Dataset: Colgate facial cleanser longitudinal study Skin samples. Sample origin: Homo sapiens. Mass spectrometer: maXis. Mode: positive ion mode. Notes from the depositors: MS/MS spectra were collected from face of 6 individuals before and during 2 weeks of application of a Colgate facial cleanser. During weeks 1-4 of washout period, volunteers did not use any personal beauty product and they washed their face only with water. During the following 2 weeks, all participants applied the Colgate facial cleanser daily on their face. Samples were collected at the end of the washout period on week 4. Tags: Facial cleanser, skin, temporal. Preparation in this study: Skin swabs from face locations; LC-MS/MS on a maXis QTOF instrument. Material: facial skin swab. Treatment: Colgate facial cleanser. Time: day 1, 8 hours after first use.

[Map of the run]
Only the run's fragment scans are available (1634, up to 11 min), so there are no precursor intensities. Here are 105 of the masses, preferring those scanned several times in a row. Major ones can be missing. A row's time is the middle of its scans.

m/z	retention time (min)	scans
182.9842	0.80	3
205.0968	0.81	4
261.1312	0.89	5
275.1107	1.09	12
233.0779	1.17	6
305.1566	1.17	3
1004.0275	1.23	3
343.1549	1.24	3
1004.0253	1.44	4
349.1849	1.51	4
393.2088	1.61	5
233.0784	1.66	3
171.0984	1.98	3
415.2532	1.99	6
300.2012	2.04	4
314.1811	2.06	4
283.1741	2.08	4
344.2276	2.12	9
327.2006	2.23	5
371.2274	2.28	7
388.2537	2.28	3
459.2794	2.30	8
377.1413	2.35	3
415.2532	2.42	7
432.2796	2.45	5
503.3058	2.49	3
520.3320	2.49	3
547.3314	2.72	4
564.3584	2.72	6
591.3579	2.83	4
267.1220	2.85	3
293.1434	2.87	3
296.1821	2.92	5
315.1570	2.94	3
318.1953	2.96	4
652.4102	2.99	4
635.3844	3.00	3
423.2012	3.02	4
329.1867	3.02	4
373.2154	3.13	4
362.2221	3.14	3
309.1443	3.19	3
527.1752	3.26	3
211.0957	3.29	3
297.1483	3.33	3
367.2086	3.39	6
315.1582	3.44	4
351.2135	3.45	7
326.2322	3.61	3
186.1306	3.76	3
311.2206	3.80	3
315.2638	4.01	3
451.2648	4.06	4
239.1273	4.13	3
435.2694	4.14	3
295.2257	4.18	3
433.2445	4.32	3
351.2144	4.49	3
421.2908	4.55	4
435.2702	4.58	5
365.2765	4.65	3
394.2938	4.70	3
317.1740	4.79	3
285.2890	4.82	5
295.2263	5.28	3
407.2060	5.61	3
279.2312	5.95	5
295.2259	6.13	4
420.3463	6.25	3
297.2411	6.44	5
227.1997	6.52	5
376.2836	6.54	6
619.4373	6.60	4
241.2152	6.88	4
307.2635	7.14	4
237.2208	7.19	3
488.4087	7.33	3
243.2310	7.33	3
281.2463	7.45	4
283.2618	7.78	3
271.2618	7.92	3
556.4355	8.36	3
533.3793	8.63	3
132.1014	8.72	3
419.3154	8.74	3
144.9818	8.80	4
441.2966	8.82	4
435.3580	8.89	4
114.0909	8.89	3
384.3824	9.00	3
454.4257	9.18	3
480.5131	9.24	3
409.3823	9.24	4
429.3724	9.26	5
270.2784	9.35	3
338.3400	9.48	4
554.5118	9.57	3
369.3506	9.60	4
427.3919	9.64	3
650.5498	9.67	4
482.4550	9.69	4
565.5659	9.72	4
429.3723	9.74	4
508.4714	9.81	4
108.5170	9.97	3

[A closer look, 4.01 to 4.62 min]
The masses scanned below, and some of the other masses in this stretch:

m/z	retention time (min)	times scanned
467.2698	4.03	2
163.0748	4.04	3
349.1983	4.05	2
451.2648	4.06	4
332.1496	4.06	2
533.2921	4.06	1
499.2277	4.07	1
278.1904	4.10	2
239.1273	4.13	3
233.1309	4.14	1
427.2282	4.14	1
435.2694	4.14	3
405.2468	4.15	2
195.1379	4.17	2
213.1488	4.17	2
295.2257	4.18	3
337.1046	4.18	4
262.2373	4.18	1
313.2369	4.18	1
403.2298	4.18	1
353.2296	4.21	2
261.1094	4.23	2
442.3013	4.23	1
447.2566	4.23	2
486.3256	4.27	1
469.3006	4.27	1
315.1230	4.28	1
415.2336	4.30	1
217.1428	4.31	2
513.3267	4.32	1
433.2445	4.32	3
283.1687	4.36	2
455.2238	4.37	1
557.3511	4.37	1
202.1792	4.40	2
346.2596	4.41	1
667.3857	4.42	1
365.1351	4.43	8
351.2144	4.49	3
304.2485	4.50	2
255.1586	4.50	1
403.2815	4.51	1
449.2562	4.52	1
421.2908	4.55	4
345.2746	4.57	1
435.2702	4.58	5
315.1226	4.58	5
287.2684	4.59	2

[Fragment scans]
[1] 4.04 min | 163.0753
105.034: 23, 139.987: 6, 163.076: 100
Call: The ion is C10H11O2+. Estimated probability 1.00.
Possible structures (probability): Benzoylacetone, CC(=O)CC(=O)c1ccccc1 as [M+H]+: 15%; Allyl benzoate, C=CCOC(=O)c1ccccc1 as [M+H]+: 15%; 3-hydroxypropyl benzoate, O=C(OCCCO)c1ccccc1 as [M+H-H2O]+: 4%; something else: 66%
Peak formulas, by exact mass: 105.034: C7H5O+; 163.076: precursor

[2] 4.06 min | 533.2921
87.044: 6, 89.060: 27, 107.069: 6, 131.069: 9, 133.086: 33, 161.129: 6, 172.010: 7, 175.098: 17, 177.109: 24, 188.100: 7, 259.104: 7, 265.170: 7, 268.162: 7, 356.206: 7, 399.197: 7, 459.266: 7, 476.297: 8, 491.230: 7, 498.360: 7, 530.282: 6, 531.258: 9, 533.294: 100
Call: Tentative composition C24H46NaO11+. This spectrum alone may not be enough to confirm it.

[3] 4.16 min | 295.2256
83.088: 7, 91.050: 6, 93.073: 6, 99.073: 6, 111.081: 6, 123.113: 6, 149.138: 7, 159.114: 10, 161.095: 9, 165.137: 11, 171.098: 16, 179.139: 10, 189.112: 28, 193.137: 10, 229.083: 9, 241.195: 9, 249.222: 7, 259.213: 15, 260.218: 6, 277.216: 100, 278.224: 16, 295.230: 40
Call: The ion is C18H31O3+. Estimated probability 1.00.
Peak formulas, by exact mass: 111.081: C7H11O+; 161.095: C11H13O+; 241.195: C18H25+; 249.222: C17H29O+; 277.216: C18H29O2+

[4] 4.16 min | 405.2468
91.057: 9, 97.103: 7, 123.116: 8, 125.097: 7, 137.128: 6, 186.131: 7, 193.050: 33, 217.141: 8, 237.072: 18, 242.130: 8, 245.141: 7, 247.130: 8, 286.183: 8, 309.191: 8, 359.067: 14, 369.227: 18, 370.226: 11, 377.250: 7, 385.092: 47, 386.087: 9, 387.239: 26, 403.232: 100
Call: The ion is C20H37O8+. A better scan would help confirm this.

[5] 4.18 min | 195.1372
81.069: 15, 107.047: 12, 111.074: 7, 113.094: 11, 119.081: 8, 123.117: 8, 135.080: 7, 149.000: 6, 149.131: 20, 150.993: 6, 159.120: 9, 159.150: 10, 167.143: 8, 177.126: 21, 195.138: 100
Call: Likely formula C12H18O2 ([M+H]+, ion C12H19O2+). Estimated probability 0.90.
Possible structures for C12H18O2 [M+H]+ (probability): Sedanolide, CCCCC1OC(=O)C2=CCCCC21: 38%; Cucujolide IV, CC1CCCC=CCC=CCC(=O)O1: 17%; 8-methyl-9-oxatricyclo[6.2.2.01,6]dodecan-10-one, CC12CCC3(CCCCC3C1)C(=O)O2: 8%; CC(C)CC1OC(=O)C2=CCCCC21: 3%; something else: 34%
Peak formulas, by exact mass: 81.069: C6H9+; 123.117: C9H15+; 135.080: C9H11O+; 149.131: C11H17+; 167.143: C11H19O+; 177.126: C12H17O+; 195.138: precursor

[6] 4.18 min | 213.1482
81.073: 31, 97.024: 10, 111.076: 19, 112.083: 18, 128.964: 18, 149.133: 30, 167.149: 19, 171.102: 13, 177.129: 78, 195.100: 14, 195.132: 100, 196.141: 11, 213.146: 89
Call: Mass differences fit C3H6 to 171.102, CH2O2 + H2O to 149.133. Fragments with one fitting formula: 149.133 C11H17+.

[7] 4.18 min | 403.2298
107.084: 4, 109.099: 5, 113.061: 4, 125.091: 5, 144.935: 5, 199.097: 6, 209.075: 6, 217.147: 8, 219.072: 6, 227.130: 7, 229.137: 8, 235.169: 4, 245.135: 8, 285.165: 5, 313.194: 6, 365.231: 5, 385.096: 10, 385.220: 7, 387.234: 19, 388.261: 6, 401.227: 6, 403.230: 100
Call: Tentative composition C18H36NaO8+.

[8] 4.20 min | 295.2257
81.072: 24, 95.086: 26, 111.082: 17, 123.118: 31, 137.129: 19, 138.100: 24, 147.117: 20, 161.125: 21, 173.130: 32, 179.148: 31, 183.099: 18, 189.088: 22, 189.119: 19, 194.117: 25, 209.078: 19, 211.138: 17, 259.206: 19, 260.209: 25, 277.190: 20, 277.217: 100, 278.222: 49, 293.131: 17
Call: The ion is C18H31O3+. Some main peaks are unassigned, so the spectrum may be mixed.

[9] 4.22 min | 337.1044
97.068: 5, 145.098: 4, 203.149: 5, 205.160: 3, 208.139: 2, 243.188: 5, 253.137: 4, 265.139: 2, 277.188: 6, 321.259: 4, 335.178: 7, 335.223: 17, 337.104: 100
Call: The ion is C18H18NaO5+. This ion alone may not settle the call.

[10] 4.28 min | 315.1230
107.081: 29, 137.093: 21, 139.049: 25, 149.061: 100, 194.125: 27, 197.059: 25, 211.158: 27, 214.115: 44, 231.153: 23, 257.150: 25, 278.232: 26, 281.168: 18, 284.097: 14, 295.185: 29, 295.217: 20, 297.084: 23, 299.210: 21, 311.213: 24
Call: Tentative composition C18H19O5+. A better scan would help confirm this. Some main peaks are unassigned, so the spectrum may be mixed.

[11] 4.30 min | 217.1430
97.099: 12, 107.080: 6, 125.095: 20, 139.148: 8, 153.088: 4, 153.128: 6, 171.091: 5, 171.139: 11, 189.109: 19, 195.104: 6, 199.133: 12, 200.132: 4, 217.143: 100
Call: Likely formula C11H20O4 ([M+H]+, ion C11H21O4+). Estimated probability 0.93.
Peak formulas, by exact mass: 125.095: C8H13O+; 139.148: C10H19+; 153.128: C10H17O+; 171.139: C10H19O2+; 199.133: C11H19O3+; 217.143: precursor

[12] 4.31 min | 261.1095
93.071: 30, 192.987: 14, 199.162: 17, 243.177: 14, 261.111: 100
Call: Tentative composition C13H18NaO4+. This ion alone may not settle the call.

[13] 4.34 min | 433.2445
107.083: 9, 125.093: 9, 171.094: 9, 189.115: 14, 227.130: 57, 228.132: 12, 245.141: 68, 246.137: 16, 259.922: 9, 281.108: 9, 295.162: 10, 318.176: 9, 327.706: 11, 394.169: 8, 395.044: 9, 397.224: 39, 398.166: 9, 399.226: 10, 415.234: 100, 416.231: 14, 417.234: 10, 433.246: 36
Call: The ion is C21H37O9+. A better scan would help confirm this.

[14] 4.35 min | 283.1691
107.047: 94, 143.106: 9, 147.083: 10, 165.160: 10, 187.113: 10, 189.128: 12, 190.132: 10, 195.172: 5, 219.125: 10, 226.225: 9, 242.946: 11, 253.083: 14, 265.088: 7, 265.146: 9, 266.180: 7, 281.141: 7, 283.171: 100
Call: Tentative composition C19H23O2+. A better scan would help confirm this. Some main peaks are unassigned, so the spectrum may be mixed.

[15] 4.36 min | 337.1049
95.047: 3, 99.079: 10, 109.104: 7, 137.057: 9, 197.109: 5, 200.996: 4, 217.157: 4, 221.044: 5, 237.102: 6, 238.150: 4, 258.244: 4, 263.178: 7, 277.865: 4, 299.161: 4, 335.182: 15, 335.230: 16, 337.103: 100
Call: The ion is C18H18NaO5+. This ion alone may not settle the call.

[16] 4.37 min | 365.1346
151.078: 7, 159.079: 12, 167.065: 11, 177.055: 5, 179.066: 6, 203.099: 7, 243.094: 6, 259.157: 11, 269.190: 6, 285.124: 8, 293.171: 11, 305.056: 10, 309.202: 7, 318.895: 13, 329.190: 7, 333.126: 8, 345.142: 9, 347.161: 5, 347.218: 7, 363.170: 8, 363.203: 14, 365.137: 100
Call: Tentative composition C20H22NaO5+. This ion alone may not settle the call.

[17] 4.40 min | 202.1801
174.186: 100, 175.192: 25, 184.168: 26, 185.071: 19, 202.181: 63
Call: Likely formula C11H23NO2 ([M+H]+, ion C11H24NO2+). A better scan would help confirm this. Estimated probability 0.88.
Peak formulas, by exact mass: 174.186: C10H24NO+; 202.181: precursor

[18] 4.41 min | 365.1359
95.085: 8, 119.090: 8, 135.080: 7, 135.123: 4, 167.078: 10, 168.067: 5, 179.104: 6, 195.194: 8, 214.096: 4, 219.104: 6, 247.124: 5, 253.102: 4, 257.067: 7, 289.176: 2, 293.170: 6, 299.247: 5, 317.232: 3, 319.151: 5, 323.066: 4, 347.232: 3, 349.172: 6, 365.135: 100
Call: Tentative composition C20H22NaO5+. This ion alone may not settle the call.

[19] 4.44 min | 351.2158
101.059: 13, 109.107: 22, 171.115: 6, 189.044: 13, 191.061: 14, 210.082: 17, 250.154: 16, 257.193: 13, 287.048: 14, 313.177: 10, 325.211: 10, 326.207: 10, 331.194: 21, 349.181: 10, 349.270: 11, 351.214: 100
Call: Tentative composition C20H31O5+. A better scan would help confirm this.

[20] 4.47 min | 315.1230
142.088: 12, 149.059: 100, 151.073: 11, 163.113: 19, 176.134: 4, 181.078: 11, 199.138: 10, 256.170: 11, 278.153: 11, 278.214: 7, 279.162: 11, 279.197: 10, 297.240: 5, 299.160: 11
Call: Tentative composition C18H19O5+. A better scan would help confirm this.

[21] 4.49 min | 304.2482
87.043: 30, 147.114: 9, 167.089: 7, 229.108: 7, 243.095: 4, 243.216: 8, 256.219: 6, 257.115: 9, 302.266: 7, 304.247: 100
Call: Tentative composition C16H34NO4+.

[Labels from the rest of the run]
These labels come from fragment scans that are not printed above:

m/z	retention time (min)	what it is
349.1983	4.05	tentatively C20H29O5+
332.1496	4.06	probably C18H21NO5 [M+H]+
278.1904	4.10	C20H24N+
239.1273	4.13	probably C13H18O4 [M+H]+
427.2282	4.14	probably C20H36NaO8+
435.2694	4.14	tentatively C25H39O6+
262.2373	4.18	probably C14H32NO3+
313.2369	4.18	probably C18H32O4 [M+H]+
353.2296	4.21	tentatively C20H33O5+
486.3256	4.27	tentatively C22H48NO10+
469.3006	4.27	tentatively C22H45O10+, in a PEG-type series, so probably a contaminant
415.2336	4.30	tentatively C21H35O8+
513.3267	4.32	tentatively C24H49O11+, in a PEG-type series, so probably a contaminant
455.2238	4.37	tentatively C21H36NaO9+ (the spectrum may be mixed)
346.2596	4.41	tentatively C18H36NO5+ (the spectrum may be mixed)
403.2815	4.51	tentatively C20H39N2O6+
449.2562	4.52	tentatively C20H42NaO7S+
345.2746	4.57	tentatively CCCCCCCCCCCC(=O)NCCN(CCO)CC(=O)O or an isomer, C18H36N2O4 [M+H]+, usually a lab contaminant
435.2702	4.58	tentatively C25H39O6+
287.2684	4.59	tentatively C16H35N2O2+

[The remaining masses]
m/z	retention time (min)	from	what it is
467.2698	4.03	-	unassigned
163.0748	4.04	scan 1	C10H11O2+
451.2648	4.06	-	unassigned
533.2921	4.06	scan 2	tentatively C24H46NaO11+
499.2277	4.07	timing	probably [2M+Na]+ of the molecule that gives 239.1273 (C13H18O4)
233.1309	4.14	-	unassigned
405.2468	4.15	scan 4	probably C20H37O8+
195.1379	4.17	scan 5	probably C12H18O2 [M+H]+
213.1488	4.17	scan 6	unassigned
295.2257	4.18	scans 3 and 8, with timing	probably [M+H-H2O]+ of the molecule that gives 313.2369 (C18H32O4)
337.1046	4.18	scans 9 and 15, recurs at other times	probably C18H18NaO5+ (perhaps background, or a peak's tail)
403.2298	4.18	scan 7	tentatively C18H36NaO8+
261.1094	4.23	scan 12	tentatively C13H18NaO4+
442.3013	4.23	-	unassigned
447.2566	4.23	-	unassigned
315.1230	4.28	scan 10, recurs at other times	tentatively C18H19O5+ (the spectrum may be mixed) (perhaps background, or a peak's tail)
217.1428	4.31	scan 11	probably C11H20O4 [M+H]+
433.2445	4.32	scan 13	probably C21H37O9+
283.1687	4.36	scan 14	tentatively C19H23O2+ (the spectrum may be mixed)
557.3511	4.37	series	likely a PEG-type polymer or detergent, in a series 44.026 Da apart in neutral mass
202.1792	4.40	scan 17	probably C11H23NO2 [M+H]+
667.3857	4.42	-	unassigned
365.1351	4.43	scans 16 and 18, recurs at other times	tentatively C20H22NaO5+ (perhaps background, or a peak's tail)
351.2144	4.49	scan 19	tentatively C20H31O5+
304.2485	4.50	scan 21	tentatively C16H34NO4+
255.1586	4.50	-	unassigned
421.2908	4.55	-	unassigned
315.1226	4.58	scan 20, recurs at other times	tentatively C18H19O5+ (perhaps background, or a peak's tail)

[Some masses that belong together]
- At 4.13 min, 2 masses probably come from one molecule, C13H18O4: 239.1273 [M+H]+ and 499.2277 [2M+Na]+.
- At 4.18 min, 2 masses probably come from one molecule, C18H32O4: 313.2369 [M+H]+ and 295.2257 [M+H-H2O]+.